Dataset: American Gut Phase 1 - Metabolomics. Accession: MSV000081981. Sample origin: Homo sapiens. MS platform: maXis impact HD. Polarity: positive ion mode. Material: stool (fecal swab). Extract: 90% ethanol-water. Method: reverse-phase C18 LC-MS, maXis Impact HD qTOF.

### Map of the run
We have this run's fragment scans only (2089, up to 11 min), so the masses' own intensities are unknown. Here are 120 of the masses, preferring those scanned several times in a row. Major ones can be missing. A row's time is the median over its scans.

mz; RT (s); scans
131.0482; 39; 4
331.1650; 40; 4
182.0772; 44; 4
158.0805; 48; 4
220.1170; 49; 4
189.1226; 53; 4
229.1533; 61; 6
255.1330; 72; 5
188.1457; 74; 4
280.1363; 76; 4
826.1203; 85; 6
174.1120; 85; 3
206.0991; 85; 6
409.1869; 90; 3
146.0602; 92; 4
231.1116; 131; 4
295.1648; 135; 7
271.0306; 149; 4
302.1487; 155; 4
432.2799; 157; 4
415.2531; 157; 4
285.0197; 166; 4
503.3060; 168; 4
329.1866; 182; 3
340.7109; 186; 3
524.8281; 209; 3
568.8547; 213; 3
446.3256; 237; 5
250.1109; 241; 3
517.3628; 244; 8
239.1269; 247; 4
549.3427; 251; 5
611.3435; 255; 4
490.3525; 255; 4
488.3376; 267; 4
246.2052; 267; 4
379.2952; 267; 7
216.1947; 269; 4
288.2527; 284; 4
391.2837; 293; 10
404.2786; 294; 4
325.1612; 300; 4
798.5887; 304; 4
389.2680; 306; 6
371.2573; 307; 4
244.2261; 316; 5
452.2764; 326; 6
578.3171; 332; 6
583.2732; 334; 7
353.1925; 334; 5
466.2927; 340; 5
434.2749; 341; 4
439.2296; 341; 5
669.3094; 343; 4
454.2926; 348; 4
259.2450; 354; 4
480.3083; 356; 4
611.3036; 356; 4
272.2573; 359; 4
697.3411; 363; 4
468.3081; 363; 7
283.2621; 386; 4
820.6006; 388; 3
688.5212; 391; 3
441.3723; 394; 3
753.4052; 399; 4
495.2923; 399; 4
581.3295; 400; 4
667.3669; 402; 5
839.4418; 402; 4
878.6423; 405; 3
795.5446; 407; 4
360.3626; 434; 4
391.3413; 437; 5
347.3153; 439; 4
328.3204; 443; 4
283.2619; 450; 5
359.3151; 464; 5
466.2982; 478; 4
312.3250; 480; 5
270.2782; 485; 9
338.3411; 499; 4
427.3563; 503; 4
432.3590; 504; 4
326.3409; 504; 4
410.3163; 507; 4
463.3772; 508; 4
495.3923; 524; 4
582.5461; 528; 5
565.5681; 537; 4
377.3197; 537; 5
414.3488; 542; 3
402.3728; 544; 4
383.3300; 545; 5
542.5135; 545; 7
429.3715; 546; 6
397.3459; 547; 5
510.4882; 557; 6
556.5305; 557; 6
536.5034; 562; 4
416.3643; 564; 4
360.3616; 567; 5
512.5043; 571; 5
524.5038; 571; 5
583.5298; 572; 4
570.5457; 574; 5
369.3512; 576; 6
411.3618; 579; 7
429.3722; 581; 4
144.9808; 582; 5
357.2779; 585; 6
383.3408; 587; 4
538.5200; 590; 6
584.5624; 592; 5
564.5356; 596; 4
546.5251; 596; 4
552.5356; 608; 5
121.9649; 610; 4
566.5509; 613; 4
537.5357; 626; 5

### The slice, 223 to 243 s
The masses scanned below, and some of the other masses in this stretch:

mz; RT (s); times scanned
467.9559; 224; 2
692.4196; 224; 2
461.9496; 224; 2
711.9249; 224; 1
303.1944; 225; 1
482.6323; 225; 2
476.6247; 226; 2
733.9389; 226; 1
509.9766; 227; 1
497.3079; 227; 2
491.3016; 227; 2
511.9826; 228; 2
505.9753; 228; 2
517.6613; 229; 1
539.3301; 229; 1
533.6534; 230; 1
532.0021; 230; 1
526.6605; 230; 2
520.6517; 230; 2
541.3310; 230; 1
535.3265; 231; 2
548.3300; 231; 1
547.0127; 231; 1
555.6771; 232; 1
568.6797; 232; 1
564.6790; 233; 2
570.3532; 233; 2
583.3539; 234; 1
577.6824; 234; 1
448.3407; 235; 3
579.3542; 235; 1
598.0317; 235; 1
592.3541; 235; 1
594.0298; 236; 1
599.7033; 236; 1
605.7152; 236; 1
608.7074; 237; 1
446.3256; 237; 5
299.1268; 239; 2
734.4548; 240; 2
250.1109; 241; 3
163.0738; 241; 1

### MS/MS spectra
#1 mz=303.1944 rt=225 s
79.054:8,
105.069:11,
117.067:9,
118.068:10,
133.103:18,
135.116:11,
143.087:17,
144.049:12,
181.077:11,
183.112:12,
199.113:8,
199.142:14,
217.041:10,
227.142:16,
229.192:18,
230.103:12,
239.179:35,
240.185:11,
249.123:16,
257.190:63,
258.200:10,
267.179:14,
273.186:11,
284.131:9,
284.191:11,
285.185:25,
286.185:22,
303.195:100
Mass differences fit CH2O2 + H2O to 239.179, C2H2O3 to 229.192. Low-mass fragments fit 135.116 C10H15+, 105.069 C8H9+, 79.054 C6H7+.

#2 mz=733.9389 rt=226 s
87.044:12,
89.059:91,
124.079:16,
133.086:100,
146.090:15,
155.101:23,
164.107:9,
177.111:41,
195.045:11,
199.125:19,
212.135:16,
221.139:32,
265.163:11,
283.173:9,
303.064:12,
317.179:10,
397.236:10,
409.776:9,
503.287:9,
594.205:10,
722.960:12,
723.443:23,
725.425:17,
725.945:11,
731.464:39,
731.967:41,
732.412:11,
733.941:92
Low-mass fragments fit 164.107 C10H14NO+, 146.090 C5H12N3O2+, 89.059 C4H9O2+, 87.044 C4H7O2+. Often a marker: 89.059 (polyethylene glycol unit); isomers are possible.

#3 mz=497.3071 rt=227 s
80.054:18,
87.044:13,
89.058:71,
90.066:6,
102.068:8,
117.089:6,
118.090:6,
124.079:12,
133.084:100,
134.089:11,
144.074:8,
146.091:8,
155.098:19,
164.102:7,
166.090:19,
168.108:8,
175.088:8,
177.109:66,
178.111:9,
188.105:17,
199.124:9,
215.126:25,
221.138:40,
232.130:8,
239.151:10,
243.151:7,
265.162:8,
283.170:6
Tentative composition C27H45O8+. A better scan would help confirm this. (p = 0.71).
Peaks:
- 265.162 C12H25O6+
- 215.126 C11H19O4+
- 87.044 C4H7O2+

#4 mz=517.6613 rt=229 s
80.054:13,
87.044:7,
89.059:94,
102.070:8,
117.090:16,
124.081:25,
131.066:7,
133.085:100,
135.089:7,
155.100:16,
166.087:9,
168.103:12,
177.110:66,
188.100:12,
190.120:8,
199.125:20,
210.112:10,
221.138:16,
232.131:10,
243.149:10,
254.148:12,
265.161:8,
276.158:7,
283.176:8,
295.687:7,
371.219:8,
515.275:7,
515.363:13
Low-mass fragments fit 89.059 C4H9O2+, 87.044 C4H7O2+. Often a marker: 89.059 (polyethylene glycol unit); isomers are possible.

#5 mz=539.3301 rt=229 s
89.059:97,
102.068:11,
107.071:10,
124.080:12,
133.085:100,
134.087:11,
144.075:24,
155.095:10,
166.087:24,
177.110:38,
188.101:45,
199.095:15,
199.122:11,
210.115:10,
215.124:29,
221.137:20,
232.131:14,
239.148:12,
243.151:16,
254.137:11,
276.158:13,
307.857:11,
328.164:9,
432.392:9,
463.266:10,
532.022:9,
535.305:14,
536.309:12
Low-mass fragments fit 144.075 C5H10N3O2+, 89.059 C4H9O2+. Often a marker: 89.059 (polyethylene glycol unit); isomers are possible.

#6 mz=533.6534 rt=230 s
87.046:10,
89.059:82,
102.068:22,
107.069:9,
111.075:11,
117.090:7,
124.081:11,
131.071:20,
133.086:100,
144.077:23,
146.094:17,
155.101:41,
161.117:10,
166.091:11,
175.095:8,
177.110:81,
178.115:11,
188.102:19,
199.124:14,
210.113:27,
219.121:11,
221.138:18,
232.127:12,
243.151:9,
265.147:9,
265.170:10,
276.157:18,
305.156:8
Low-mass fragments fit 107.069 C4H11O3+, 89.059 C4H9O2+. Often a marker: 89.059 (polyethylene glycol unit); isomers are possible.

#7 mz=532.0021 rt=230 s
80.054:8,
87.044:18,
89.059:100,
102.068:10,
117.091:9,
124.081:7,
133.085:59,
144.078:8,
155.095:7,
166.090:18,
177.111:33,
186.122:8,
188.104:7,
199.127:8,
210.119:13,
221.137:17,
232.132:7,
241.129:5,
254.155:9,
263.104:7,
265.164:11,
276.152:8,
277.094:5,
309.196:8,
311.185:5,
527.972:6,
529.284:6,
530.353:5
Low-mass fragments fit 89.059 C4H9O2+, 87.044 C4H7O2+. Often a marker: 89.059 (polyethylene glycol unit); isomers are possible.

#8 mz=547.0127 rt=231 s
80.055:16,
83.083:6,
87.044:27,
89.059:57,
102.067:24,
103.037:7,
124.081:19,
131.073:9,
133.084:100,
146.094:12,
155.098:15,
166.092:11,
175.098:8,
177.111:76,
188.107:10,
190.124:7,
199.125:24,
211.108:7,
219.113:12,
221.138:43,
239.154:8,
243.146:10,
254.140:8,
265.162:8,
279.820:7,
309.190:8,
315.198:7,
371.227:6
Low-mass fragments fit 103.037 C4H7O3+, 89.059 C4H9O2+, 87.044 C4H7O2+. Often a marker: 89.059 (polyethylene glycol unit); isomers are possible.

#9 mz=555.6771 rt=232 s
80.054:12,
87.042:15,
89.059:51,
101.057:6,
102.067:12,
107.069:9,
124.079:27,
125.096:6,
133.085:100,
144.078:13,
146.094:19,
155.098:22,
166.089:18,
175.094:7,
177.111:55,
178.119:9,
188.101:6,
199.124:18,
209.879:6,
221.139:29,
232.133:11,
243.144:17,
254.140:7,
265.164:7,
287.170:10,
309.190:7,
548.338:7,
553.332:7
Low-mass fragments fit 125.096 C8H13O+, 107.069 C4H11O3+, 89.059 C4H9O2+. Often a marker: 89.059 (polyethylene glycol unit); isomers are possible.

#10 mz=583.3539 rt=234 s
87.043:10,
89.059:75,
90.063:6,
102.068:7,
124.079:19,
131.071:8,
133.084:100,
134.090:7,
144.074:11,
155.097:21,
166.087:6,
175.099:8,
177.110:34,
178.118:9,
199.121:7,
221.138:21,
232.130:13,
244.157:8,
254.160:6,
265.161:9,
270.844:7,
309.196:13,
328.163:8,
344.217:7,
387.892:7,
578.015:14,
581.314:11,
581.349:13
Low-mass fragments fit 89.059 C4H9O2+, 87.043 C4H7O2+. Often a marker: 89.059 (polyethylene glycol unit); isomers are possible.

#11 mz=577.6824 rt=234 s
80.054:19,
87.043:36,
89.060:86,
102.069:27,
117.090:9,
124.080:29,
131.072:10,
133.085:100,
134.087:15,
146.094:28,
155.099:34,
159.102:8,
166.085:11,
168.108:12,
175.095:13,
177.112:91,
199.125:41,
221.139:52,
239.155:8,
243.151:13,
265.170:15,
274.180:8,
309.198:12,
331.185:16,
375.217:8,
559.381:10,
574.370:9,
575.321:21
Low-mass fragments fit 89.060 C4H9O2+, 87.043 C4H7O2+. Often a marker: 89.060 (polyethylene glycol unit); isomers are possible.

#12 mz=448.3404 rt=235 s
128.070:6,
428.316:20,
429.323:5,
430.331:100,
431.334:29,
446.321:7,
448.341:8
Composition C27H46NO4+; not identified further. (p = 1.00). Class: Steroids and steroid derivatives.
Peaks:
- 448.341 C27H46NO4+ precursor
- 430.331 C27H44NO3+ (loss of H2O)
- 128.070 C6H10NO2+

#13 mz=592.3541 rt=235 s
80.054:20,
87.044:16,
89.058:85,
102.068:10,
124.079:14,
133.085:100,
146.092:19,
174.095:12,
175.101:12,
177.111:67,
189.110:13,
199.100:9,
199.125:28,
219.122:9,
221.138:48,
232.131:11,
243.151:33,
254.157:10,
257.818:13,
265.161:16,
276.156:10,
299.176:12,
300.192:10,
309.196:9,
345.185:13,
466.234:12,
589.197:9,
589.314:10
Low-mass fragments fit 89.058 C4H9O2+, 87.044 C4H7O2+. Often a marker: 89.058 (polyethylene glycol unit); isomers are possible.

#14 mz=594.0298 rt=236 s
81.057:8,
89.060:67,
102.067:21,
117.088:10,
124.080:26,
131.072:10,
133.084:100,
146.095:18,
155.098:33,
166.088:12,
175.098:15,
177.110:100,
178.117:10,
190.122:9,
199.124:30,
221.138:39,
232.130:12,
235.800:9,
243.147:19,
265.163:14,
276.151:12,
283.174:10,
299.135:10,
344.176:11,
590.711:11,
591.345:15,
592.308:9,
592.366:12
Tentative composition C25H20BrF3N3O4S+. This ion alone may not settle the call.

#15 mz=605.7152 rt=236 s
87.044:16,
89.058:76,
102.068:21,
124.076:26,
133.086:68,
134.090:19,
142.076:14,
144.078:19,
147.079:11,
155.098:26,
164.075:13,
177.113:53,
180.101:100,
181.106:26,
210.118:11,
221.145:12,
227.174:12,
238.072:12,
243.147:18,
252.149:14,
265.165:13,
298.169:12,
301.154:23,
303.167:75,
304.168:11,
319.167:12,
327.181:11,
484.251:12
Low-mass fragments fit 124.076 C7H10NO+, 89.058 C4H9O2+, 87.044 C4H7O2+. Often a marker: 89.058 (polyethylene glycol unit); isomers are possible.

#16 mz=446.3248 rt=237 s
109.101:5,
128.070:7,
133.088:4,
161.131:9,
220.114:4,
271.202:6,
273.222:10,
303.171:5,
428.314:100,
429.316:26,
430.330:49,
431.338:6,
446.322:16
Composition C27H44NO4+; not identified further. (p = 1.00). Class: Steroids and steroid derivatives.
Peaks:
- 446.322 C27H44NO4+ precursor
- 428.314 C27H42NO3+ (loss of H2O)
- 273.222 C19H29O+
- 271.202 C19H27O+
- 161.131 C12H17+
- 128.070 C6H10NO2+
- 109.101 C8H13+

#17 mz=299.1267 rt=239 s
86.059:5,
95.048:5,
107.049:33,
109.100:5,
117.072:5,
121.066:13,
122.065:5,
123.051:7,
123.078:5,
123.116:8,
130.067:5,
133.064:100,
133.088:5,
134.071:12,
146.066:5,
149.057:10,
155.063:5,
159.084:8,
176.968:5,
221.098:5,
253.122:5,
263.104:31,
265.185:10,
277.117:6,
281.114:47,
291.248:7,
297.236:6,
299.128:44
Tentatively Enterolactone, O=C1OCC(Cc2cccc(O)c2)C1Cc1cccc(O)c1 (C18H18O4, [M+H]+). (p = 0.58). Class: Furanoid lignans.
Peaks:
- 299.128 C18H19O4+ precursor
- 281.114 C18H17O3+ (loss of H2O)
- 263.104 C18H15O2+ (loss of 2 H2O)
- 253.122 C17H17O2+ (loss of CH2O2)
- 133.064 C9H9O+
- 123.078 C8H11O+
- 109.100 C8H13+
- 107.049 C7H7O+
- 95.048 C6H7O+
Chance of each structure for C18H18O4 [M+H]+:
- Enterolactone, O=C1OCC(Cc2cccc(O)c2)C1Cc1cccc(O)c1 (0.58)
- 3,4-bis[(4-hydroxyphenyl)methyl]oxolan-2-one, O=C1OCC(Cc2ccc(O)cc2)C1Cc1ccc(O)cc1 (0.04)
- something else (0.38)

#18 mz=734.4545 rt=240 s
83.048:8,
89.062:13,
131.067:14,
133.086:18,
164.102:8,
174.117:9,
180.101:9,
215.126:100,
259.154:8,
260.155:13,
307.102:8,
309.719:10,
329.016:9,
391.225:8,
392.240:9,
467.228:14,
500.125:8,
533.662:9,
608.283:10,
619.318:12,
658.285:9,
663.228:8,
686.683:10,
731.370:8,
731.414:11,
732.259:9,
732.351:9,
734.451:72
C33H68NO16+; most likely C33H64O16 as [M+NH4]+. No structure assigned. A better scan would help confirm this. (p = 0.88).
Peaks:
- 734.451 C33H68NO16+ precursor
- 619.318 C26H51O16+
- 392.240 C22H34NO5+
- 391.225 C26H31O3+
- 307.102 C12H19O9+
- 259.154 C13H23O5+
- 215.126 C11H19O4+
- 180.101 C10H14NO2+
- 133.086 C6H13O3+
- 83.048 C5H7O+
Chance of each structure for C33H64O16 [M+NH4]+:
- O=C(O)CCCCCCCC(=O)OCCOCCOCCOCCOCCOCCOCCOCCOCCOCCOCCOCCO (in silico) (0.16)
- something else (0.84)

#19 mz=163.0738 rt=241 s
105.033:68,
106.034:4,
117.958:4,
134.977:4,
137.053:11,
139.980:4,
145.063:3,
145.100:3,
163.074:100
Tentative composition C10H11O2+. A better scan would help confirm this. (p = 0.75).
Peaks:
- 163.074 C10H11O2+ precursor
- 145.063 C10H9O+ (loss of H2O)
- 105.033 C7H5O+ (loss of C3H6O)
Chance of each structure for C10H10O2 [M+H]+:
- Benzoylacetone, CC(=O)CC(=O)c1ccccc1 (0.18)
- Allyl benzoate, C=CCOC(=O)c1ccccc1 (0.09)
- something else (0.73)

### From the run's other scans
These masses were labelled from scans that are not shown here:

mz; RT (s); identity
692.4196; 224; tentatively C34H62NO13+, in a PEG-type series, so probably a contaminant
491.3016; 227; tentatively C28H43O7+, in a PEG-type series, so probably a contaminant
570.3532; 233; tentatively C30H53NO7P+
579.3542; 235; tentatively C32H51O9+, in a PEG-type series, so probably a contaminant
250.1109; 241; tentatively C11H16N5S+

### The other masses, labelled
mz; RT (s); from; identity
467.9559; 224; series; likely an ethoxylated polymer, one of a series with steps of C2H4O
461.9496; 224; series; likely an ethoxylated polymer, one of a series with steps of C2H4O
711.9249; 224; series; likely an ethoxylated polymer, one of a series with steps of C2H4O
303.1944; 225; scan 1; no label
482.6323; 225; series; likely an ethoxylated polymer, one of a series with steps of C2H4O
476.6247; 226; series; likely an ethoxylated polymer, one of a series with steps of C2H4O
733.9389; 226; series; likely an ethoxylated polymer, one of a series with steps of C2H4O
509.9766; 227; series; likely an ethoxylated polymer, one of a series with steps of C2H4O
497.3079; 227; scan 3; tentatively C27H45O8+, in a PEG-type series, so probably a contaminant
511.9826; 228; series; likely an ethoxylated polymer, one of a series with steps of C2H4O
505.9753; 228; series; likely an ethoxylated polymer, one of a series with steps of C2H4O
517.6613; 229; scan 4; no label
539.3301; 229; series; likely an ethoxylated polymer, one of a series with steps of C2H4O
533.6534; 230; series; likely an ethoxylated polymer, one of a series with steps of C2H4O
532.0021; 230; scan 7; no label
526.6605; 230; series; likely an ethoxylated polymer, one of a series with steps of C2H4O
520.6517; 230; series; likely an ethoxylated polymer, one of a series with steps of C2H4O
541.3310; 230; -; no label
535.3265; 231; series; likely an ethoxylated polymer, one of a series with steps of C2H4O
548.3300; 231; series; likely an ethoxylated polymer, one of a series with steps of C2H4O
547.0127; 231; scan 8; no label
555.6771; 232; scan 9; no label
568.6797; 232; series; likely an ethoxylated polymer, one of a series with steps of C2H4O
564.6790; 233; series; likely an ethoxylated polymer, one of a series with steps of C2H4O
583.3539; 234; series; likely an ethoxylated polymer, one of a series with steps of C2H4O
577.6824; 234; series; likely an ethoxylated polymer, one of a series with steps of C2H4O
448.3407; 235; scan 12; C27H46NO4+
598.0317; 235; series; likely an ethoxylated polymer, one of a series with steps of C2H4O
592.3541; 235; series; likely an ethoxylated polymer, one of a series with steps of C2H4O
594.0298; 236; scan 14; tentatively C25H20BrF3N3O4S+
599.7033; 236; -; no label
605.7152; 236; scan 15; no label
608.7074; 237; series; likely an ethoxylated polymer, one of a series with steps of C2H4O
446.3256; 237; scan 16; C27H44NO4+
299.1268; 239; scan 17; tentatively Enterolactone, C18H18O4 [M+H]+
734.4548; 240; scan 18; probably C33H64O16 [M+NH4]+
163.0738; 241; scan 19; tentatively C10H11O2+